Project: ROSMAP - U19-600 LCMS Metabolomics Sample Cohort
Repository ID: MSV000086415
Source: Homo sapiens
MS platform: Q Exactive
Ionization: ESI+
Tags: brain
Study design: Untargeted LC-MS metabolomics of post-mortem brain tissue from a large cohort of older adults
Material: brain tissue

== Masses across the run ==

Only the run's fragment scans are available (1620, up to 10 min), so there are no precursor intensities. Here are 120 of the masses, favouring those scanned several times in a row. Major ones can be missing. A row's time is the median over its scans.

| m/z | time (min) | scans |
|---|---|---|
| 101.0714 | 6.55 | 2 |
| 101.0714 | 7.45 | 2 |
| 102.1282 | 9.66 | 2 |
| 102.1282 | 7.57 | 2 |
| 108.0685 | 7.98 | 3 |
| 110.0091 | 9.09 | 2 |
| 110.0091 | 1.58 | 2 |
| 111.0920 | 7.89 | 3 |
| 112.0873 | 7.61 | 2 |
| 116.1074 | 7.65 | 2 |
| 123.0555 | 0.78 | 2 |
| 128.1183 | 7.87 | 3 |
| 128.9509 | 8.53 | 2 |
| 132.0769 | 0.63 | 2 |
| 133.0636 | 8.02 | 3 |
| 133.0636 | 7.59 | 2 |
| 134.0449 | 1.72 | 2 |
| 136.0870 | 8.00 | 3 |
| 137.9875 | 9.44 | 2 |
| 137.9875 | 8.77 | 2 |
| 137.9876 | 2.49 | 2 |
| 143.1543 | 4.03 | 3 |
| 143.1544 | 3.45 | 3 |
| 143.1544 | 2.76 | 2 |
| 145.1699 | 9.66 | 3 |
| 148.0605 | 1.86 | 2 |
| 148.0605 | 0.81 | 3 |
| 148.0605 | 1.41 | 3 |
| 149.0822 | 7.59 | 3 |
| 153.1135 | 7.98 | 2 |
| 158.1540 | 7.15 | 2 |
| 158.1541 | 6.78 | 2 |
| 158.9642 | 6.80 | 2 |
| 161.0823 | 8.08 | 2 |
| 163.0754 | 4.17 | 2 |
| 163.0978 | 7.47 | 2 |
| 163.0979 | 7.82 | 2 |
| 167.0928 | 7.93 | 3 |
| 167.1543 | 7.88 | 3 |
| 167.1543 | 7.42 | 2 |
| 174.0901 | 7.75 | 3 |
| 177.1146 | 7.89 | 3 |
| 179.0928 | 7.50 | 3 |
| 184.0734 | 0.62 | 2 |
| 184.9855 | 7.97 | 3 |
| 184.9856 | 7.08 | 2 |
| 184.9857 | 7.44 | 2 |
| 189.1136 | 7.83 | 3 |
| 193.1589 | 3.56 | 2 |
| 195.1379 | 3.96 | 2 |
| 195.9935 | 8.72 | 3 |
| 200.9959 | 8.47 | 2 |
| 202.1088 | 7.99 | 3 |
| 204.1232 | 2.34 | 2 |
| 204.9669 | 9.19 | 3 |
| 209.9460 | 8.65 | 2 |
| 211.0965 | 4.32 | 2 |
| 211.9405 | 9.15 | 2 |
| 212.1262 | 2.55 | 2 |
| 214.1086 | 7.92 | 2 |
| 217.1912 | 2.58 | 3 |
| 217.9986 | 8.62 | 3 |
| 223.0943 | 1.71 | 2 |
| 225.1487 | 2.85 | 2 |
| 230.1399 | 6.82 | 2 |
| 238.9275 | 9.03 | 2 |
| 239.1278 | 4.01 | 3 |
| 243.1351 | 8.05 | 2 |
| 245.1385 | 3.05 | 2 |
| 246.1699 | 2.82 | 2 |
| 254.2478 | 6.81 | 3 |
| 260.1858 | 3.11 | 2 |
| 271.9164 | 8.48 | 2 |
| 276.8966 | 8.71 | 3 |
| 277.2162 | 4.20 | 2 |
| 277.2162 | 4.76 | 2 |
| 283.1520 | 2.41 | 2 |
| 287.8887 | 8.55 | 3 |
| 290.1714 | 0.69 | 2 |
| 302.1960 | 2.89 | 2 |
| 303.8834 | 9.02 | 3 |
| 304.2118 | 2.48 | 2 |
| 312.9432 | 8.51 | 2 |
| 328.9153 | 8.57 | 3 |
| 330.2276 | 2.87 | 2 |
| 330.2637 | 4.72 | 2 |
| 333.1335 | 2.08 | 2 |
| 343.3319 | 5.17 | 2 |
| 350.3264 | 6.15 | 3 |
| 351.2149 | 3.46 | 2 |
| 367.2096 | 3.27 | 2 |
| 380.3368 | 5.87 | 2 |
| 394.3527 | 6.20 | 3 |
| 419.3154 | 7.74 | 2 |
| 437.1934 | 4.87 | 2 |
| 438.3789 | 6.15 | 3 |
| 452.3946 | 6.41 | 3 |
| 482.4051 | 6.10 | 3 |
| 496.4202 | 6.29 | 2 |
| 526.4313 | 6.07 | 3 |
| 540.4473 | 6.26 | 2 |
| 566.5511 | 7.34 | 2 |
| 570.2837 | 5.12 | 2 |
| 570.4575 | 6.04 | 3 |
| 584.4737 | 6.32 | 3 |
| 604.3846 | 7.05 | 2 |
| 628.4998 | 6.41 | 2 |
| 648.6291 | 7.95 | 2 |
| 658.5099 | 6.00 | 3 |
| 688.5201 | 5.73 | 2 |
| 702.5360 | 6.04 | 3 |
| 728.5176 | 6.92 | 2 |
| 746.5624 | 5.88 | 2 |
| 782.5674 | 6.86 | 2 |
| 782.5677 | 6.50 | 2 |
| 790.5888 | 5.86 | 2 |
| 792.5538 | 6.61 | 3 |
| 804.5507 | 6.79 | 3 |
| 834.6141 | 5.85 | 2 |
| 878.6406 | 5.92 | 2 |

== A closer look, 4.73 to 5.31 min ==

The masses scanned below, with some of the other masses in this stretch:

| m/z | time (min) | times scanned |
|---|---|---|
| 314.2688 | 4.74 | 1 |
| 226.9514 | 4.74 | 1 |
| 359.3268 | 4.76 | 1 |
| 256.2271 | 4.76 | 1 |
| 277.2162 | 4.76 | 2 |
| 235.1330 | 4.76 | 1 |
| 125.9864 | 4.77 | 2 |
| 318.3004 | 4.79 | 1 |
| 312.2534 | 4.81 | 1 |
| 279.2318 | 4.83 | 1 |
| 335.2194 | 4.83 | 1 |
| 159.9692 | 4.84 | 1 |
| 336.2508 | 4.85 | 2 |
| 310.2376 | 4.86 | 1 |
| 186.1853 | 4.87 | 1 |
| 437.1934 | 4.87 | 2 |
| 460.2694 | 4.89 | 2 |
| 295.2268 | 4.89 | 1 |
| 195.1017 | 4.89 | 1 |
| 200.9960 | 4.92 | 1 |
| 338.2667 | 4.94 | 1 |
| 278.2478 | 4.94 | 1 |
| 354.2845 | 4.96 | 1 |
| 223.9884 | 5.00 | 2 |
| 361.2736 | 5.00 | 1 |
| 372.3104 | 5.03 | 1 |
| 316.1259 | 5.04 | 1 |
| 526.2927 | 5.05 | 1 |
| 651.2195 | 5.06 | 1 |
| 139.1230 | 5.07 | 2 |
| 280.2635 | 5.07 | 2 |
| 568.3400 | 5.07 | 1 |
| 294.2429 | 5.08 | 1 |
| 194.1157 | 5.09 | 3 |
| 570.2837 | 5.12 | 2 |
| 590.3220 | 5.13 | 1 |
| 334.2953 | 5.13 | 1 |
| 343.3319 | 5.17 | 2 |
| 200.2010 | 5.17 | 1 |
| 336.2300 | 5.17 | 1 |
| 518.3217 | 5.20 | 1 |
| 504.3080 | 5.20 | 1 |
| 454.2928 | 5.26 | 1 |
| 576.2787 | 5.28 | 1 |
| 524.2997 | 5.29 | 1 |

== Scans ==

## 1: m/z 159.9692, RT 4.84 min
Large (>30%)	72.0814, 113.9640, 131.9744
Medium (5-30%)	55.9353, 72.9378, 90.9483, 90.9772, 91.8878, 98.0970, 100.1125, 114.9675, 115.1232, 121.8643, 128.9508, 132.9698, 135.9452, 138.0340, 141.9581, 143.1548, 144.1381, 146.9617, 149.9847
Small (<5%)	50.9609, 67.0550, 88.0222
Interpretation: Likely inorganic or metal-containing ion. Confidence 0.80.

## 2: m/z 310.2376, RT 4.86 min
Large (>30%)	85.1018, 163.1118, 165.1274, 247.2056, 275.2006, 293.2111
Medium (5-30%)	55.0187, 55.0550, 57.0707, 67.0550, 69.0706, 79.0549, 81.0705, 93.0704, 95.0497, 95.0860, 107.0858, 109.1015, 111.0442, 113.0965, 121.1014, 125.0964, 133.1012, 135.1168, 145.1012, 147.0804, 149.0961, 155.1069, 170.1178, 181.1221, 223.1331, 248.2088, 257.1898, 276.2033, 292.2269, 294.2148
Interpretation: A weak lead: FA 18:3;O2 amide, C18H31NO3, [M+H]+. Confidence 0.53.
Peak formulas, by exact mass:
  293.2111 C18H29O3+ (NH3 lost)
  275.2006 C18H27O2+ (H2O + NH3 lost)
  257.1898 C18H25O+ (2 H2O + NH3 lost)
  247.2056 C17H27O+ (CH5NO2 lost)
  223.1331 C13H19O3+ (C5H13N lost)
  181.1221 C11H17O2+ (C7H15NO lost)
  170.1178 C9H16NO2+ (C9H16O lost)
  165.1274 C11H17O+ (C7H15NO2 lost)
  163.1118 C11H15O+ (C7H17NO2 lost)
  155.1069 C9H15O2+ (C9H17NO lost)
  149.0961 C10H13O+ (C8H19NO2 lost)
  147.0804 C10H11O+
  145.1012 C11H13+
  135.1168 C10H15+ (C8H17NO3 lost)
  133.1012 C10H13+ (C8H19NO3 lost)
  125.0964 C8H13O+ (C10H19NO2 lost)
  121.1014 C9H13+ (C9H19NO3 lost)
  113.0965 C7H13O+ (C11H19NO2 lost)
  111.0442 C6H7O2+ (C12H25NO lost)
  109.1015 C8H13+
  107.0858 C8H11+
  95.0860 C7H11+
  95.0497 C6H7O+
  93.0704 C7H9+
  85.1018 C6H13+
  81.0705 C6H9+
  79.0549 C6H7+
  69.0706 C5H9+
  67.0550 C5H7+
  57.0707 C4H9+
  55.0550 C4H7+
  55.0187 C3H3O+

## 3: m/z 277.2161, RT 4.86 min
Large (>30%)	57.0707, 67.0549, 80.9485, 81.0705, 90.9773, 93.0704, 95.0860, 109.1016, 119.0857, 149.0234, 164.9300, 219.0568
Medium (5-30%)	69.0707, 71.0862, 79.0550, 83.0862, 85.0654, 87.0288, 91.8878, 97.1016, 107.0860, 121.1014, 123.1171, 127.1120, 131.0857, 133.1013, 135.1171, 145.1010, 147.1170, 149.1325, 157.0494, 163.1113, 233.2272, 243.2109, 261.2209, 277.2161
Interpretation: Ion formula C18H29O2+; adduct and structure open. Possibly formed in the source. Confidence 1.00.
Peak formulas, by exact mass:
  277.2161 C18H29O2+ (precursor)
  233.2272 C17H29+ (CO2 lost)
  163.1113 C11H15O+ (C7H14O lost)
  149.1325 C11H17+ (C7H12O2 lost)
  147.1170 C11H15+ (C7H14O2 lost)
  145.1010 C11H13+ (C7H16O2 lost)
  135.1171 C10H15+ (C8H14O2 lost)
  133.1013 C10H13+ (C8H16O2 lost)
  131.0857 C10H11+ (C8H18O2 lost)
  127.1120 C8H15O+ (C10H14O lost)
  123.1171 C9H15+ (C9H14O2 lost)
  121.1014 C9H13+ (C9H16O2 lost)
  119.0857 C9H11+ (C9H18O2 lost)
  109.1016 C8H13+ (C10H16O2 lost)
  107.0860 C8H11+ (C10H18O2 lost)
  97.1016 C7H13+ (C11H16O2 lost)
  95.0860 C7H11+ (C11H18O2 lost)
  93.0704 C7H9+ (C11H20O2 lost)
  85.0654 C5H9O+ (C13H20O lost)
  83.0862 C6H11+ (C12H18O2 lost)
  81.0705 C6H9+ (C12H20O2 lost)
  79.0550 C6H7+ (C12H22O2 lost)
  71.0862 C5H11+
  69.0707 C5H9+
  67.0549 C5H7+
  57.0707 C4H9+

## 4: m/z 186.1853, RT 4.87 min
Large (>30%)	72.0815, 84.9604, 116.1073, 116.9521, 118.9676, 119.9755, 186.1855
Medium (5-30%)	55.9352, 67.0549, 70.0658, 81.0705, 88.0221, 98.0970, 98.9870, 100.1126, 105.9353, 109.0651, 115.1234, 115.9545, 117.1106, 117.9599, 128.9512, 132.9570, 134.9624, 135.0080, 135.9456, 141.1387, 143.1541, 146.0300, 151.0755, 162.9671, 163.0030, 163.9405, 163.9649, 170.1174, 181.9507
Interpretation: Ion formula C11H24NO+; adduct and structure open. Much of the strong signal is not assigned to this ion.

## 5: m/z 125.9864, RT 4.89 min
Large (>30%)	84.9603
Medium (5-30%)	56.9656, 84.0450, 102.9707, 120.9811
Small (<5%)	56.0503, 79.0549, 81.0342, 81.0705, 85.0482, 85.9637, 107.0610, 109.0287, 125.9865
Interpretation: Probably not a sample metabolite as such: calcium adduct ion, CaC3H4NO2+. Confidence 0.65.

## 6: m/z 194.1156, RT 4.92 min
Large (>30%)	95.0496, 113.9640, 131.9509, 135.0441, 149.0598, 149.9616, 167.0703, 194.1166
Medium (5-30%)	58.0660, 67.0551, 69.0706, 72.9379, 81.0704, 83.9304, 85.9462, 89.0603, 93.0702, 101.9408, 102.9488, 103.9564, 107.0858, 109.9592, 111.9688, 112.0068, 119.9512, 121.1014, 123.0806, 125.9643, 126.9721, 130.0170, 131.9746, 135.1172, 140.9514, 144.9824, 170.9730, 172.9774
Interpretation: Likely inorganic or metal-containing ion. A better scan would help confirm this. Confidence 0.78.

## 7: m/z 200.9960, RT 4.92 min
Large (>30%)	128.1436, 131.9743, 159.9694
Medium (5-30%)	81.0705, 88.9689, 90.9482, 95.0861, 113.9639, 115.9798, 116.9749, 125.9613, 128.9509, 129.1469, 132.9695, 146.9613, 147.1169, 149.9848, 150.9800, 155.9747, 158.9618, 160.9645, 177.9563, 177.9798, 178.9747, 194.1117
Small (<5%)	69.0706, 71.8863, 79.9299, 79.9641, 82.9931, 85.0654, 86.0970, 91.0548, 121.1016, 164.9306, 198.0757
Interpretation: Likely inorganic or metal-containing ion. Confidence 0.80.

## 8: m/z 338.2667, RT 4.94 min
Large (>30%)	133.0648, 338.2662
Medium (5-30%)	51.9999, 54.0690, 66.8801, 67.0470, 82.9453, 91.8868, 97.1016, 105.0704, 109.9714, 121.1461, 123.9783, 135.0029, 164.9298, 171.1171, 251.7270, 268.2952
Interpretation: Ion formula C18H37NNaO3+; adduct and structure open. Another ion of the same compound would help confirm this.

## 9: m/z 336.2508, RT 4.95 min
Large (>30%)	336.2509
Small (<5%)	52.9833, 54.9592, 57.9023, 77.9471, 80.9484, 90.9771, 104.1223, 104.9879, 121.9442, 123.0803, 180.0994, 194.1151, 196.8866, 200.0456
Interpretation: Ion formula probably C18H35NNaO3+. A better scan would help confirm this.

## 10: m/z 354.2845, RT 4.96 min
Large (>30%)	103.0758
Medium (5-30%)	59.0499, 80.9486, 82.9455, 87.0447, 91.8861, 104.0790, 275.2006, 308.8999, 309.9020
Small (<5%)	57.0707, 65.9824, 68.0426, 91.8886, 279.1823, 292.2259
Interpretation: Likely formula C17H36O6 ([M+NH4]+, ion C17H40NO6+). Confidence 0.83.
Chance of each structure for C17H36O6 [M+NH4]+:
  0.15 CCCCCCOCCOCCOCCOCCOCCOC
  0.85 not listed
Peak formulas, by exact mass:
  103.0758 C5H11O2+
  87.0447 C4H7O2+
  59.0499 C3H7O+

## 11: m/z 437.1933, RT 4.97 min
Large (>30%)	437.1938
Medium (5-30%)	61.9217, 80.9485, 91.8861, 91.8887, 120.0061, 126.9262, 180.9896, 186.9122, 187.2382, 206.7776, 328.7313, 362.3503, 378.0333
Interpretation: Ion formula probably C24H30NaO6+. A better scan would help confirm this.

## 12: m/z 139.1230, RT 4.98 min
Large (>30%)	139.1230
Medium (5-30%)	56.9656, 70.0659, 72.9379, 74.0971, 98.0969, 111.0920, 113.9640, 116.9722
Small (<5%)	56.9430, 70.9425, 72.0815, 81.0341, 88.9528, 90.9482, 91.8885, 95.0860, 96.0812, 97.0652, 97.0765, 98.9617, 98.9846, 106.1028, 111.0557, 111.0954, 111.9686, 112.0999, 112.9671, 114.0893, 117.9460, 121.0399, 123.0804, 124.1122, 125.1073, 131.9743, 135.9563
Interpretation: Ion formula probably C8H15N2+. The call may need more than this one scan. Confidence 0.83.
Peak formulas, by exact mass:
  139.1230 C8H15N2+ (precursor)
  111.0920 C6H11N2+ (C2H4 lost)
  98.0969 C6H12N+ (C2H3N lost)
  97.0765 C5H9N2+ (C3H6 lost)
  96.0812 C6H10N+ (C2H5N lost)
  95.0860 C7H11+ (CH4N2 lost)
  74.0971 C4H12N+ (C4H3N lost)
  72.0815 C4H10N+ (C4H5N lost)
  70.0659 C4H8N+ (C4H7N lost)

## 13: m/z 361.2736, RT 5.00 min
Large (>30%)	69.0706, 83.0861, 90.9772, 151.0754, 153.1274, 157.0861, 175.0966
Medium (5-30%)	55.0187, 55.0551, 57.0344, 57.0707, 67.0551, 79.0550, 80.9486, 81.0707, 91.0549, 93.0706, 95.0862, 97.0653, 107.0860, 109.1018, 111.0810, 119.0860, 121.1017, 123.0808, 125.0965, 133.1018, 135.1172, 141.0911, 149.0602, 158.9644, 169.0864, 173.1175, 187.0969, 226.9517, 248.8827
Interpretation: Ion formula C23H37O3+; adduct and structure open. Confidence 0.93.
Peak formulas, by exact mass:
  173.1175 C9H17O3+ (C14H20 lost)
  169.0864 C9H13O3+ (C14H24 lost)
  157.0861 C8H13O3+
  153.1274 C10H17O+
  151.0754 C9H11O2+
  149.0602 C9H9O2+
  141.0911 C8H13O2+
  135.1172 C10H15+
  133.1018 C10H13+
  125.0965 C8H13O+
  123.0808 C8H11O+
  121.1017 C9H13+
  119.0860 C9H11+
  111.0810 C7H11O+
  109.1018 C8H13+
  107.0860 C8H11+
  97.0653 C6H9O+
  95.0862 C7H11+
  93.0706 C7H9+
  91.0549 C7H7+
  83.0861 C6H11+
  81.0707 C6H9+
  79.0550 C6H7+
  69.0706 C5H9+
  67.0551 C5H7+
  57.0707 C4H9+
  57.0344 C3H5O+
  55.0551 C4H7+
  55.0187 C3H3O+

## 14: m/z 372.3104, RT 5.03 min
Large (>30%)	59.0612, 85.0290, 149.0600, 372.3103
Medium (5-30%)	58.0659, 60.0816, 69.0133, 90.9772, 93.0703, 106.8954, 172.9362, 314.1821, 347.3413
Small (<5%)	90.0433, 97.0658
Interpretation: Ion formula probably C21H42NO4+. Confidence 0.80.
Peak formulas, by exact mass:
  372.3103 C21H42NO4+ (precursor)
  149.0600 C9H9O2+
  97.0658 C6H9O+
  93.0703 C7H9+
  85.0290 C4H5O2+
  60.0816 C3H10N+
  58.0659 C3H8N+

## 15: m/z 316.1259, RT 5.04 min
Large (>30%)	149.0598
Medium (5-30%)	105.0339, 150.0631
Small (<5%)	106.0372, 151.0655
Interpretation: Ion formula probably C18H19O5+. What was isolated is the M+1 isotope of that ion. Confidence 0.74.

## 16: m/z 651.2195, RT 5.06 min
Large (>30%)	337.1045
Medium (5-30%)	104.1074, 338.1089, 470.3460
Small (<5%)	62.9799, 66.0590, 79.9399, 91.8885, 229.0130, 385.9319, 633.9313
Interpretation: Ion formula probably C36H36NaO10+. A better scan would help confirm this.

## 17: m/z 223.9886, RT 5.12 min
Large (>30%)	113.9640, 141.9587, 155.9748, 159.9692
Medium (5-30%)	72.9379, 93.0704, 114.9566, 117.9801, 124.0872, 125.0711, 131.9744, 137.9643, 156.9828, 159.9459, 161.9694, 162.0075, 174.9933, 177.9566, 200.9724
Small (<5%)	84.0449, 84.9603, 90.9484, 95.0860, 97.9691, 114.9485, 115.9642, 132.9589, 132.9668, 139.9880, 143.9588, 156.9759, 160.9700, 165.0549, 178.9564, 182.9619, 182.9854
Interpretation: Likely inorganic or metal-containing ion. Confidence 0.80.

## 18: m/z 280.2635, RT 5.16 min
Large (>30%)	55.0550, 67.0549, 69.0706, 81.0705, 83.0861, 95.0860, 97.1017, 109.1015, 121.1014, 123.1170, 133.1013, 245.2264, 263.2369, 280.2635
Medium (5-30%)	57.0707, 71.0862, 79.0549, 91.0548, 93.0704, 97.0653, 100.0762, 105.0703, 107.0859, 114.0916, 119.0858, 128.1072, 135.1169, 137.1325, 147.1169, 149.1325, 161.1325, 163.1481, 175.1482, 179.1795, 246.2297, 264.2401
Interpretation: A weak lead: FA 18:2 amide, C18H33NO, [M+H]+. Confidence 0.66.
Peak formulas, by exact mass:
  280.2635 C18H34NO+ (precursor)
  263.2369 C18H31O+ (NH3 lost)
  245.2264 C18H29+ (H2O + NH3 lost)
  179.1795 C13H23+ (C5H11NO lost)
  163.1481 C12H19+ (C6H15NO lost)
  149.1325 C11H17+ (C7H17NO lost)
  147.1169 C11H15+
  137.1325 C10H17+ (C8H17NO lost)
  135.1169 C10H15+ (C8H19NO lost)
  133.1013 C10H13+
  128.1072 C7H14NO+ (C11H20 lost)
  123.1170 C9H15+ (C9H19NO lost)
  121.1014 C9H13+ (C9H21NO lost)
  119.0858 C9H11+
  114.0916 C6H12NO+ (C12H22 lost)
  109.1015 C8H13+ (C10H21NO lost)
  107.0859 C8H11+ (C10H23NO lost)
  105.0703 C8H9+
  100.0762 C5H10NO+ (C13H24 lost)
  97.1017 C7H13+ (C11H21NO lost)
  97.0653 C6H9O+ (C12H25N lost)
  95.0860 C7H11+ (C11H23NO lost)
  93.0704 C7H9+ (C11H25NO lost)
  91.0548 C7H7+
  83.0861 C6H11+ (C12H23NO lost)
  81.0705 C6H9+ (C12H25NO lost)
  79.0549 C6H7+
  71.0862 C5H11+
  69.0706 C5H9+
  67.0549 C5H7+
  57.0707 C4H9+
  55.0550 C4H7+

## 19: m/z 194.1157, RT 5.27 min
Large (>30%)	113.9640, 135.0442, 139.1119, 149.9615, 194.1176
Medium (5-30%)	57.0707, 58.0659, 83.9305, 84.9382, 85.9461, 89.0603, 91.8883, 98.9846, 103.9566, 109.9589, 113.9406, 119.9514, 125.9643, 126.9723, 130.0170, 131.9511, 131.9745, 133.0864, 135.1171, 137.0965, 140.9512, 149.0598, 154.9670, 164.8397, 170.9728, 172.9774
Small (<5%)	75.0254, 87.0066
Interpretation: Likely inorganic or metal-containing ion. A better scan would help confirm this. Confidence 0.78.

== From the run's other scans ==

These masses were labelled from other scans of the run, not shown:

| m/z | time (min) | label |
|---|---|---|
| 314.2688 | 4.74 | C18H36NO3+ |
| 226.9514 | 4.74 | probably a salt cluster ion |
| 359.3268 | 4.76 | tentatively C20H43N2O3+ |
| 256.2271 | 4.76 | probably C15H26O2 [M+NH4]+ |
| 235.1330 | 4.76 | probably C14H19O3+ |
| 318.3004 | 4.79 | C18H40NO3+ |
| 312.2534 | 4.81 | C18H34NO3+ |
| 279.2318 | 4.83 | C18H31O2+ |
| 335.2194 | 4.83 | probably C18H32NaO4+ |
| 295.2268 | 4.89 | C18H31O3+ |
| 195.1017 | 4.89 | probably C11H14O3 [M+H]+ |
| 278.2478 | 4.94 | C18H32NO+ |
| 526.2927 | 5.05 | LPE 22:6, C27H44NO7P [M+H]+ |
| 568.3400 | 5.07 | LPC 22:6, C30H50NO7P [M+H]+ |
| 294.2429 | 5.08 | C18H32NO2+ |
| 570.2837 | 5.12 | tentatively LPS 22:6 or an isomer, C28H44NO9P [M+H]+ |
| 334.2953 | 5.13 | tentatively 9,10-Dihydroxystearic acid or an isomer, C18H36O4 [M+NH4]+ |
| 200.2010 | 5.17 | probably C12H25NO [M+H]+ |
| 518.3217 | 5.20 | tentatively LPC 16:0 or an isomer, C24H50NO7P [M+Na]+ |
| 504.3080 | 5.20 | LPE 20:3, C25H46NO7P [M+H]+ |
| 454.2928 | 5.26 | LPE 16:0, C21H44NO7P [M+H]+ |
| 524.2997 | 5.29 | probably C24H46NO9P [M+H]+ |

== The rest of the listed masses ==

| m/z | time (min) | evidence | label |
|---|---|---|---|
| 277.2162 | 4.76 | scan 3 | C18H29O2+ |
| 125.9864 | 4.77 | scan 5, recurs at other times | probably a calcium adduct ion (perhaps background, or a peak's tail) |
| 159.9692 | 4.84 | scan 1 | probably an inorganic or metal-containing ion |
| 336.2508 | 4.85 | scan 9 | tentatively C18H35NNaO3+ |
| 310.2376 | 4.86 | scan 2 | tentatively FA 18:3;O2 amide, C18H31NO3 [M+H]+ |
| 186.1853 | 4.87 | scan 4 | probably C11H24NO+ (the spectrum may be mixed) |
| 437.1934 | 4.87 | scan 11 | tentatively C24H30NaO6+ |
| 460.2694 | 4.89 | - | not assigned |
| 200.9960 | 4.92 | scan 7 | probably an inorganic or metal-containing ion |
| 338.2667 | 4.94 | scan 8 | probably C18H37NNaO3+ |
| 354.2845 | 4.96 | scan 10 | probably C17H36O6 [M+NH4]+ |
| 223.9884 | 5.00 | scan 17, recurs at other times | probably an inorganic or metal-containing ion (perhaps background, or a peak's tail) |
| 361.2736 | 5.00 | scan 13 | C23H37O3+ |
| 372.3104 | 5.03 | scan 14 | tentatively C21H42NO4+ |
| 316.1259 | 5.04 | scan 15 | perhaps an isotope peak of C18H19O5+ |
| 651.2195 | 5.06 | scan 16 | tentatively C36H36NaO10+ |
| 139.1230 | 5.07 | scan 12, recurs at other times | tentatively C8H15N2+ (perhaps background, or a peak's tail) |
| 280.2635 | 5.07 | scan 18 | tentatively FA 18:2 amide, C18H33NO [M+H]+ |
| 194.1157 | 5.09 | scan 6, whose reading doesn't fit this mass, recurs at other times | not assigned (perhaps background, or a peak's tail) |
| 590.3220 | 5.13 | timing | probably [M+Na]+ of the molecule that gives 568.3400 (LPC 22:6) |
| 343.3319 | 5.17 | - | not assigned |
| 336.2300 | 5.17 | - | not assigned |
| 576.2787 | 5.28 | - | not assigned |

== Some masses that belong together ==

- At 5.07 min, 2 masses probably come from one molecule, LPC 22:6 (C30H50NO7P): 568.3400 [M+H]+ and 590.3220 [M+Na]+.